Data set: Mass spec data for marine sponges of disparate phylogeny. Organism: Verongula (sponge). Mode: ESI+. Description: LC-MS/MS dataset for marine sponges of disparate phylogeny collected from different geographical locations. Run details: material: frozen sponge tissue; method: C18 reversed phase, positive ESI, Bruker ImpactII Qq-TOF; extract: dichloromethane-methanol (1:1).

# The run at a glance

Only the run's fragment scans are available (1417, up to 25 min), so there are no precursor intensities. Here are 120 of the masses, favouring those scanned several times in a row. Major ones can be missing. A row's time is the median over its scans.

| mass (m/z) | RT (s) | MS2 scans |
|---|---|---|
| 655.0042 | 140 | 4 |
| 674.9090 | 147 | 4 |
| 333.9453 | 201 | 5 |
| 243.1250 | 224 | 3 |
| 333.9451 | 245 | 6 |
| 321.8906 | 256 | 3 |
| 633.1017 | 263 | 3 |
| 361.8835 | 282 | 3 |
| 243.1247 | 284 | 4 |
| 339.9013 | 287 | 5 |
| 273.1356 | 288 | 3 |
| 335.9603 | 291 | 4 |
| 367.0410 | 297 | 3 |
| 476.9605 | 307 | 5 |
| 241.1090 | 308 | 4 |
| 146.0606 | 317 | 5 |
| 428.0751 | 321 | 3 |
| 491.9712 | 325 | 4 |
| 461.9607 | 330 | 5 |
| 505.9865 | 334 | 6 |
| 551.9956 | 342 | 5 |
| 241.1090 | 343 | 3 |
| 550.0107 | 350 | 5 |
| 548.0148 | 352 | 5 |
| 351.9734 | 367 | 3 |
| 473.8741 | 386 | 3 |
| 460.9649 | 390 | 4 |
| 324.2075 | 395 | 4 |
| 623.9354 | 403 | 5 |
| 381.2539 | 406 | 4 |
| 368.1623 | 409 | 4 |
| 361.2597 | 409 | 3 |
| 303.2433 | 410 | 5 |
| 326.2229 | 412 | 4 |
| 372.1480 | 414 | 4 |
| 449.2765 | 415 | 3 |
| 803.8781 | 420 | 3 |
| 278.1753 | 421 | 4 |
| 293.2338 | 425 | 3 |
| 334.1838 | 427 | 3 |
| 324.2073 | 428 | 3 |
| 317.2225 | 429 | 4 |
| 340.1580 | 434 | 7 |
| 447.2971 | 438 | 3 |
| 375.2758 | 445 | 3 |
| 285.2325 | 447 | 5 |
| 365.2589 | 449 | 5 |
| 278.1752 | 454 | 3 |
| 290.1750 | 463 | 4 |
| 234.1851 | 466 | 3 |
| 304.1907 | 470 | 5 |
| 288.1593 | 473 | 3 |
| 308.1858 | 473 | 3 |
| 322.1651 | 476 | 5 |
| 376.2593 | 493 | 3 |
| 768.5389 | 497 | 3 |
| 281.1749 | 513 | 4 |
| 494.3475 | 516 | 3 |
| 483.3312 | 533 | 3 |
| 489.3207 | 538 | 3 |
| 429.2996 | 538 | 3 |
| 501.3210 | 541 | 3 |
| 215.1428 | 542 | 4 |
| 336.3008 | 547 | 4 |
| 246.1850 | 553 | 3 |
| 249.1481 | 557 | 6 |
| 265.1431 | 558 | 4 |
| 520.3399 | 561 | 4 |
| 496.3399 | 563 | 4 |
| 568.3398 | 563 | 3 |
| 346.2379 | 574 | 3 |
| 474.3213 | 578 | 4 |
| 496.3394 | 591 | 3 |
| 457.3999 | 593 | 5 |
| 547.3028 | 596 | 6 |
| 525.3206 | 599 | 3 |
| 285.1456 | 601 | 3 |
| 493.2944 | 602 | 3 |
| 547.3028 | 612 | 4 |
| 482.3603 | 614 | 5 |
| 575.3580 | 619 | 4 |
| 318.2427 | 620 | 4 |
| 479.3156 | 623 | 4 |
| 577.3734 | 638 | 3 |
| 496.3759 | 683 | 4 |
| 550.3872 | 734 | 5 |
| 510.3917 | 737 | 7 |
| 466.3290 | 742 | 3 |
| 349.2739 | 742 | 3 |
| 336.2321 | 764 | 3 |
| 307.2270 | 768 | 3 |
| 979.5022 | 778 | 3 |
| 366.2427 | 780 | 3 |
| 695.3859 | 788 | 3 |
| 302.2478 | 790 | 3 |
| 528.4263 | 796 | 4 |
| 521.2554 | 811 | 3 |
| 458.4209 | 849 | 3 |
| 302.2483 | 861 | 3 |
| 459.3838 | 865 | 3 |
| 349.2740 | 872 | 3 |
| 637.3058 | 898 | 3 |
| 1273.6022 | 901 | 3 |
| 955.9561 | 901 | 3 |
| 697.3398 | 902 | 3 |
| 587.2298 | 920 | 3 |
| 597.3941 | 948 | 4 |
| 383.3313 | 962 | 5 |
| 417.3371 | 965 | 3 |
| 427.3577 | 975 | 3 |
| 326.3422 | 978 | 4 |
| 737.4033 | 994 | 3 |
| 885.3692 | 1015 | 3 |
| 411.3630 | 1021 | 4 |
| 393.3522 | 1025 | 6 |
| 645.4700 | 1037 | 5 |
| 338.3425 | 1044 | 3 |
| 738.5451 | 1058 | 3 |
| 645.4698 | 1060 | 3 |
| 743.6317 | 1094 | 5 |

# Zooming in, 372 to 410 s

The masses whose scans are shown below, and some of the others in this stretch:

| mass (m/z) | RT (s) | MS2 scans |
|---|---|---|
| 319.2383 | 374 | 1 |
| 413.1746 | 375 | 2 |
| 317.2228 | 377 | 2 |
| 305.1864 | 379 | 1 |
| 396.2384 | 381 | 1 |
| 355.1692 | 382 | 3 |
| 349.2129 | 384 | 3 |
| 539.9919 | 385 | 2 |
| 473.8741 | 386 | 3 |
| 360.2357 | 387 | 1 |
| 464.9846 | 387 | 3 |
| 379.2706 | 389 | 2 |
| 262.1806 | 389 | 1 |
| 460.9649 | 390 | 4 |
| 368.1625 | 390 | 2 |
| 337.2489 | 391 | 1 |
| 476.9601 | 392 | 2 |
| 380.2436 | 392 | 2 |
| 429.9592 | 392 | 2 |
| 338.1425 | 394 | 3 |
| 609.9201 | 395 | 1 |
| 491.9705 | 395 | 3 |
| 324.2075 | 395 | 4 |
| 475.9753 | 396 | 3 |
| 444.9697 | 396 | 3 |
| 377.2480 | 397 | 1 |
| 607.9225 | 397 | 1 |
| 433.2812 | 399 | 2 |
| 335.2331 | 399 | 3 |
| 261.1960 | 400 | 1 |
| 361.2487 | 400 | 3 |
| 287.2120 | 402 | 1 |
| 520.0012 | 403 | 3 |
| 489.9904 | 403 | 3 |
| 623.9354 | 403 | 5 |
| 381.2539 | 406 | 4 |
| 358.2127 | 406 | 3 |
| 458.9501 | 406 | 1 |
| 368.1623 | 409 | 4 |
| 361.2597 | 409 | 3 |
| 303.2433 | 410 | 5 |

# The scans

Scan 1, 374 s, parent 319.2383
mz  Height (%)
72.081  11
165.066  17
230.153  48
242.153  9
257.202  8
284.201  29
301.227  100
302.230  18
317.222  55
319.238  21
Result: Ion formula C19H31N2O2+; adduct and structure open.
Peaks: 72.081 C4H10N+; 165.066 C8H9N2O2+ loss of C11H22; 230.153 C15H20NO+ loss of C4H11NO; 242.153 C16H20NO+; 257.202 C17H25N2+ loss of C2H6O2; 284.201 C19H26NO+ loss of H2O + NH3; 301.227 C19H29N2O+ loss of H2O; 319.238 C19H31N2O2+ precursor

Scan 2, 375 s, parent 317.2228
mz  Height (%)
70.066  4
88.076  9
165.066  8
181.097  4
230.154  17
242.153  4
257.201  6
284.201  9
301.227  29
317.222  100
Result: Ion formula C19H29N2O2+; adduct and structure open.
Peaks: 70.066 C4H8N+; 88.076 C4H10NO+; 165.066 C8H9N2O2+ loss of C11H20; 181.097 C9H13N2O2+ loss of C10H16; 230.154 C15H20NO+ loss of C4H9NO; 242.153 C16H20NO+ loss of C3H9NO; 257.201 C17H25N2+ loss of C2H4O2; 317.222 C19H29N2O2+ precursor

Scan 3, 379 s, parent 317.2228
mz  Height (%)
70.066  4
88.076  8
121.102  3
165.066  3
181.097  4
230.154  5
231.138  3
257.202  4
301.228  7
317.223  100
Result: Ion formula C19H29N2O2+; adduct and structure open.
Peaks: 70.066 C4H8N+; 88.076 C4H10NO+; 121.102 C9H13+ loss of C10H16N2O2; 165.066 C8H9N2O2+ loss of C11H20; 181.097 C9H13N2O2+ loss of C10H16; 230.154 C15H20NO+ loss of C4H9NO; 231.138 C15H19O2+ loss of C4H10N2; 257.202 C17H25N2+ loss of C2H4O2; 317.223 C19H29N2O2+ precursor

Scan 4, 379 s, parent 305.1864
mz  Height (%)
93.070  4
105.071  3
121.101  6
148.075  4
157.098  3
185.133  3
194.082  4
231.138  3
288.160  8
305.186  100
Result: Ion formula probably C17H25N2O3+.
Peaks: 93.070 C7H9+; 105.071 C8H9+; 121.101 C9H13+ loss of C8H12N2O3; 148.075 C9H10NO+ loss of C8H15NO2; 185.133 C14H17+ loss of C3H8N2O3; 194.082 C10H12NO3+ loss of C7H13N; 231.138 C15H19O2+ loss of C2H6N2O; 288.160 C17H22NO3+ loss of NH3; 305.186 C17H25N2O3+ precursor

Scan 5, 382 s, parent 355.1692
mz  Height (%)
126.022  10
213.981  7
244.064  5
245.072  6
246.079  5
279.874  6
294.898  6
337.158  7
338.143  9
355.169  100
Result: Formula candidates: C17H27N2O4S+ 0.82. Top candidate: [M+H]+ of C17H26N2O4S. If C17H27N2O4S+: assigned product ions: 338.143 C17H24NO4S+, 337.158 C17H25N2O3S+, 246.079 C10H16NO4S+, 244.064 C10H14NO4S+, 126.022 C2H8NO3S+. Mass differences fit NH3 to 338.143, H2O to 337.158.

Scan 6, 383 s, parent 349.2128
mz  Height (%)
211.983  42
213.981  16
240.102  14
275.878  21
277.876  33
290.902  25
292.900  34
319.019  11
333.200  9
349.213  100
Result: No annotation.

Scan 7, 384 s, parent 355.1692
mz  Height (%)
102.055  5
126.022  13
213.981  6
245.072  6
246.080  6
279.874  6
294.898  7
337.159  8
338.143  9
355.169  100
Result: Mass differences fit NH3 to 338.143, H2O to 337.159. Small ions: 102.055 C4H8NO2+.

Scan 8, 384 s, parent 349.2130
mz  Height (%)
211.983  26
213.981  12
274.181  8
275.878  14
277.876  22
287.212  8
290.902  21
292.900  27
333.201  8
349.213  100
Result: Mass differences fit C2H5NO2 to 274.181.

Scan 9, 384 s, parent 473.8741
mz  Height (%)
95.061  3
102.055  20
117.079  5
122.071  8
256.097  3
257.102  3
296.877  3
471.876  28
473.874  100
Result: Small ions: 122.071 C6H8N3+, 102.055 C4H8NO2+.

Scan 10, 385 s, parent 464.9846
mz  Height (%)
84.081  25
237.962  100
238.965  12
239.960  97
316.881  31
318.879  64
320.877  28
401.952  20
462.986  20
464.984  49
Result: Reads as inorganic or metal-containing ion.

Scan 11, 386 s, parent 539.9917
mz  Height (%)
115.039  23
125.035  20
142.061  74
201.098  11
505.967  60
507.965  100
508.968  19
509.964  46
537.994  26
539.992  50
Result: Mass differences fit CH4O to 507.965. Small ions: 142.061 C5H8N3O2+, 125.035 C5H5N2O2+, 115.039 C5H7O3+.

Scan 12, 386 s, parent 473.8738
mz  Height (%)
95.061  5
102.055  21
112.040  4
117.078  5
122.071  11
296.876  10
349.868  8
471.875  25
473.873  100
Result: Small ions: 122.071 C6H8N3+, 112.040 C5H6NO2+, 102.055 C4H8NO2+, 95.061 C5H7N2+.

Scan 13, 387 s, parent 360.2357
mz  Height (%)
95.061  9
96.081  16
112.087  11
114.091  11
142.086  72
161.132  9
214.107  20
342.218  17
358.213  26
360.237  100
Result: Small ions: 142.086 C7H12NO2+, 114.091 C6H12NO+, 112.087 C5H10N3+, 96.081 C6H10N+.

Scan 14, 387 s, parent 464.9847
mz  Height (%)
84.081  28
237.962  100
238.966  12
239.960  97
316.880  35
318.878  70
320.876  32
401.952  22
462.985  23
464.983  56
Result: Reads as inorganic or metal-containing ion.

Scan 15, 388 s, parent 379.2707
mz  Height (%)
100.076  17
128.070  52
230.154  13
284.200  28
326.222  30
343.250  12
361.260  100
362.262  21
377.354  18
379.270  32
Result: Ion formula probably C20H35N4O3+.
Peaks: 100.076 C5H10NO+; 128.070 C6H10NO2+; 230.154 C15H20NO+ loss of C5H15N3O2; 284.200 C19H26NO+; 326.222 C20H28N3O+ loss of 2 H2O + NH3; 343.250 C20H31N4O+ loss of 2 H2O; 361.260 C20H33N4O2+ loss of H2O; 379.270 C20H35N4O3+ precursor

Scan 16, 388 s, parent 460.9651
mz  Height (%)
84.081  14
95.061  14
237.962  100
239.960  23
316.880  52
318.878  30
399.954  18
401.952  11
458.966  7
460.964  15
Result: Reads as inorganic or metal-containing ion.

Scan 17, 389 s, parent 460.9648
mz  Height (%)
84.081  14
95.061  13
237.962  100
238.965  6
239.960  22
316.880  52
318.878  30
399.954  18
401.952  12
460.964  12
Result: Reads as inorganic or metal-containing ion.

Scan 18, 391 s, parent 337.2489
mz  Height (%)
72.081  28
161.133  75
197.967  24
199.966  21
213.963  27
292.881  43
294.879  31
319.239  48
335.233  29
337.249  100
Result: Ion formula probably C19H33N2O3+.

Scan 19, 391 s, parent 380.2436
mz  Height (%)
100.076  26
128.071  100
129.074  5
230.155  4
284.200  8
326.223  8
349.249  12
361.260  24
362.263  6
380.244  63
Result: Ion formula probably C21H34NO5+.
Peaks: 100.076 C5H10NO+; 128.071 C6H10NO2+; 230.155 C15H20NO+ loss of C6H14O4; 284.200 C19H26NO+; 380.244 C21H34NO5+ precursor

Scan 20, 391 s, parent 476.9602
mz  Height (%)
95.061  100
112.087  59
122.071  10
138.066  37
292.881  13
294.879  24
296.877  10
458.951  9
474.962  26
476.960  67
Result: Small ions: 138.066 C6H8N3O+, 122.071 C6H8N3+, 112.087 C5H10N3+, 95.061 C5H7N2+.

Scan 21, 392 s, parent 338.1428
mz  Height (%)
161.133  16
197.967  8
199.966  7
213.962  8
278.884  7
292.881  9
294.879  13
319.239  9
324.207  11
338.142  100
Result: Small ions: 161.133 C12H17+.

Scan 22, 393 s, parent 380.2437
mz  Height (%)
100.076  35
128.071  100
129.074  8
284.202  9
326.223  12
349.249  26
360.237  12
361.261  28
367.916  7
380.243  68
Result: Ion formula probably C21H34NO5+.
Peaks: 100.076 C5H10NO+; 128.071 C6H10NO2+; 284.202 C19H26NO+; 380.243 C21H34NO5+ precursor

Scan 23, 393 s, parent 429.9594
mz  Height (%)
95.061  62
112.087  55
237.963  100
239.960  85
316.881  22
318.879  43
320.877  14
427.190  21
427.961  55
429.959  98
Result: Reads as inorganic or metal-containing ion.

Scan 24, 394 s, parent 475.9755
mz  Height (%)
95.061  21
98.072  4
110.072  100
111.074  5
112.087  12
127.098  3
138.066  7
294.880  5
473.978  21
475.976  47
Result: Small ions: 138.066 C6H8N3O+, 112.087 C5H10N3+, 110.072 C5H8N3+, 95.061 C5H7N2+.

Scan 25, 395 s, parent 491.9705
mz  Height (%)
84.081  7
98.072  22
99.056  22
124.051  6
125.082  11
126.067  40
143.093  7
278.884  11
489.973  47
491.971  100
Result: Small ions: 143.093 C5H11N4O+, 126.067 C5H8N3O+, 125.082 C5H9N4+, 124.051 C5H6N3O+, 99.056 C4H7N2O+, 84.081 C5H10N+.

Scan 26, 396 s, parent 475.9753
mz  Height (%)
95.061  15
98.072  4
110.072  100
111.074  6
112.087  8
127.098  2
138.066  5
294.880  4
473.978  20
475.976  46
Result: Small ions: 112.087 C5H10N3+, 110.072 C5H8N3+, 95.061 C5H7N2+.

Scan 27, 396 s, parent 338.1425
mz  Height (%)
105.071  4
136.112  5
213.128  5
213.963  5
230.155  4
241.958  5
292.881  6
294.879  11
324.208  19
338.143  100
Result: Small ions: 136.112 C9H14N+.

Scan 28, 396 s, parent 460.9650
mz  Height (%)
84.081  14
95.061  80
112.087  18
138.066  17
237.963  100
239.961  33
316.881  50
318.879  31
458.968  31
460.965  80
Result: Reads as inorganic or metal-containing ion.

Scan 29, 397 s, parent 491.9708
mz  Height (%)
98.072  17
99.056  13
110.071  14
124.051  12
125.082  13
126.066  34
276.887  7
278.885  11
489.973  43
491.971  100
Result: Small ions: 126.066 C5H8N3O+, 125.082 C5H9N4+, 124.051 C5H6N3O+, 110.071 C5H8N3+, 99.056 C4H7N2O+.

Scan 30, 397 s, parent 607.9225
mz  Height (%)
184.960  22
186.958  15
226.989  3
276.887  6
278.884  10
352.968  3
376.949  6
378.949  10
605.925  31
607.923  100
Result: Reads as inorganic or metal-containing ion.

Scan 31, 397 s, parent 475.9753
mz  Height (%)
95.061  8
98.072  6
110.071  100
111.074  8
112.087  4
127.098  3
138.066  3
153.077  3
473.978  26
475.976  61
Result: Small ions: 110.071 C5H8N3+, 98.072 C4H8N3+, 95.061 C5H7N2+.

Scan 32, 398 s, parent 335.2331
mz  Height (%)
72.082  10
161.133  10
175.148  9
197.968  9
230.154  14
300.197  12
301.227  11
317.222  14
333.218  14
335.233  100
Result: Ion formula probably C19H31N2O3+.
Peaks: 72.082 C4H10N+; 161.133 C12H17+ loss of C7H14N2O3; 175.148 C13H19+ loss of C6H12N2O3; 230.154 C15H20NO+ loss of C4H11NO2; 300.197 C19H26NO2+ loss of H2O + NH3; 317.222 C19H29N2O2+ loss of H2O; 335.233 C19H31N2O3+ precursor

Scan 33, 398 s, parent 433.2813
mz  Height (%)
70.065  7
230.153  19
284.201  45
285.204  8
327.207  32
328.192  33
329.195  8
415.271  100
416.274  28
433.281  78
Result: Ion C23H37N4O4+, likely [M+H]+ of C23H36N4O4; structure open. Likely class: Prenol lipids.
Chance of each structure for C23H36N4O4 [M+H]+: CNCC1C=CN(C(=N)NC)CC12C1CCC(C)C23CC(O)(COC)C(C(=O)O)=C3C1: 0.42; CNCCNC(=N)N1C=CCC2(C1)C1CCC(C)C23CC(O)(COC)C(C(=O)O)=C3C1: 0.05; other: 0.53
Peaks: 70.065 C4H8N+; 230.153 C15H20NO+; 284.201 C19H26NO+ loss of C4H11N3O3; 327.207 C20H27N2O2+ loss of C3H10N2O2; 328.192 C20H26NO3+ loss of C3H11N3O; 415.271 C23H35N4O3+ loss of H2O; 433.281 C23H37N4O4+ precursor

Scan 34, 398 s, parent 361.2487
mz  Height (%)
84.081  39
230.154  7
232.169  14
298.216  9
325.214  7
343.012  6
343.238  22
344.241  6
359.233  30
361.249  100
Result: Ion formula probably C21H33N2O3+.
Peaks: 84.081 C5H10N+; 230.154 C15H20NO+ loss of C6H13NO2; 232.169 C15H22NO+ loss of C6H11NO2; 298.216 C20H28NO+ loss of CH5NO2; 343.238 C21H31N2O2+ loss of H2O; 361.249 C21H33N2O3+ precursor

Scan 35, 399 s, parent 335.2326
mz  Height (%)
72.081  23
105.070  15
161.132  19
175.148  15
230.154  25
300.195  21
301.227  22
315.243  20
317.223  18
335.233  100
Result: Ion formula probably C19H31N2O3+.
Peaks: 72.081 C4H10N+; 105.070 C8H9+; 161.132 C12H17+ loss of C7H14N2O3; 175.148 C13H19+ loss of C6H12N2O3; 230.154 C15H20NO+ loss of C4H11NO2; 300.195 C19H26NO2+ loss of H2O + NH3; 317.223 C19H29N2O2+ loss of H2O; 335.233 C19H31N2O3+ precursor

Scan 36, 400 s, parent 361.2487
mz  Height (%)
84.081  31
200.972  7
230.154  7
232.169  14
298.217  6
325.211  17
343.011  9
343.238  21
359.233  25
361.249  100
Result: Ion formula probably C21H33N2O3+.

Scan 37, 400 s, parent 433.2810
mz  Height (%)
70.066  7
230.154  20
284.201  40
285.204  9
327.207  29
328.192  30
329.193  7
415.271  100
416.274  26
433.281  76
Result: Ion C23H37N4O4+, likely [M+H]+ of C23H36N4O4; structure open. Likely class: Prenol lipids.
Chance of each structure for C23H36N4O4 [M+H]+: CNCC1C=CN(C(=N)NC)CC12C1CCC(C)C23CC(O)(COC)C(C(=O)O)=C3C1: 0.42; CNCCNC(=N)N1C=CCC2(C1)C1CCC(C)C23CC(O)(COC)C(C(=O)O)=C3C1: 0.05; other: 0.53
Peaks: 70.066 C4H8N+; 230.154 C15H20NO+; 284.201 C19H26NO+ loss of C4H11N3O3; 327.207 C20H27N2O2+ loss of C3H10N2O2; 328.192 C20H26NO3+ loss of C3H11N3O; 415.271 C23H35N4O3+ loss of H2O; 433.281 C23H37N4O4+ precursor

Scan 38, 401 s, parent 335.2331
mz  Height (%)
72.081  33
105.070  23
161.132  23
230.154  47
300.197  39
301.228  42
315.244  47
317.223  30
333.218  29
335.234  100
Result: Ion formula probably C19H31N2O3+.
Peaks: 72.081 C4H10N+; 105.070 C8H9+; 161.132 C12H17+ loss of C7H14N2O3; 230.154 C15H20NO+ loss of C4H11NO2; 300.197 C19H26NO2+ loss of H2O + NH3; 317.223 C19H29N2O2+ loss of H2O; 335.234 C19H31N2O3+ precursor

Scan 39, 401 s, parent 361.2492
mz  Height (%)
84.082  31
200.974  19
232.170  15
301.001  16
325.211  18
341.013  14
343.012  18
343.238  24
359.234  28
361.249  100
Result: Ion formula probably C21H33N2O3+.

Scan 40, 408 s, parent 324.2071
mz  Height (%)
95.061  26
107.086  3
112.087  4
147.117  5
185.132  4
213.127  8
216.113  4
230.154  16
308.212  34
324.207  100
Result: Ion formula probably C20H26N3O+.
Peaks: 95.061 C5H7N2+; 107.086 C8H11+; 112.087 C5H10N3+; 147.117 C11H15+ loss of C9H11N3O; 185.132 C14H17+ loss of C6H9N3O; 213.127 C15H17O+ loss of C5H9N3; 216.113 C12H14N3O+ loss of C8H12; 230.154 C15H20NO+ loss of C5H6N2; 324.207 C20H26N3O+ precursor

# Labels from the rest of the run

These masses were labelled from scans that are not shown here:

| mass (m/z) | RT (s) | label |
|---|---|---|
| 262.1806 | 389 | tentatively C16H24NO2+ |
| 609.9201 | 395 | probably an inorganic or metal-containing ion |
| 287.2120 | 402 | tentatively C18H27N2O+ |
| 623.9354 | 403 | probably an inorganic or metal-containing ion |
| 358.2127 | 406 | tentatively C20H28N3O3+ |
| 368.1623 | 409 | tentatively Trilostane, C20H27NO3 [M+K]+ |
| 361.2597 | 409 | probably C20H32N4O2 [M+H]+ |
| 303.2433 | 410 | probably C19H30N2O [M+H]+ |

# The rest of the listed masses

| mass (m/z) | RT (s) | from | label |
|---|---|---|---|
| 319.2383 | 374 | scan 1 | C19H31N2O2+ |
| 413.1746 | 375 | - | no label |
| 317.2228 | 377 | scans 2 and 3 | C19H29N2O2+ |
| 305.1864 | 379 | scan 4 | tentatively C17H25N2O3+ |
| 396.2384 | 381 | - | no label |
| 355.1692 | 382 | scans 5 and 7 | no label |
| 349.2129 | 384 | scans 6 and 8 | no label |
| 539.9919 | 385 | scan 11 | no label |
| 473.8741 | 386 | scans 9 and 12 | no label |
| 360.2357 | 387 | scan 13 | no label |
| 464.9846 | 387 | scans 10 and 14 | probably an inorganic or metal-containing ion |
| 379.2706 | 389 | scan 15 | tentatively C20H35N4O3+ |
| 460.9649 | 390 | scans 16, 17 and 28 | probably an inorganic or metal-containing ion |
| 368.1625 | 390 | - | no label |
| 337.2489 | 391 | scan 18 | tentatively C19H33N2O3+ |
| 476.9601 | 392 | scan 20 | no label |
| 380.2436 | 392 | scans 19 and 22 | tentatively C21H34NO5+ |
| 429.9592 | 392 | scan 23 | probably an inorganic or metal-containing ion |
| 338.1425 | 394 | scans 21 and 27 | no label |
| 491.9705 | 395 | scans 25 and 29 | no label |
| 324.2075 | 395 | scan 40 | tentatively C20H26N3O+ |
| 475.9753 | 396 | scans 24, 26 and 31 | no label |
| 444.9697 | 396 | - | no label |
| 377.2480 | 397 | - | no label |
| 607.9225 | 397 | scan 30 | probably an inorganic or metal-containing ion |
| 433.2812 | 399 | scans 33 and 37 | probably C23H36N4O4 [M+H]+ |
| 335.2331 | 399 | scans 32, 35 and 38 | tentatively C19H31N2O3+ |
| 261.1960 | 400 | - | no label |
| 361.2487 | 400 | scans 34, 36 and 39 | tentatively C21H33N2O3+ |
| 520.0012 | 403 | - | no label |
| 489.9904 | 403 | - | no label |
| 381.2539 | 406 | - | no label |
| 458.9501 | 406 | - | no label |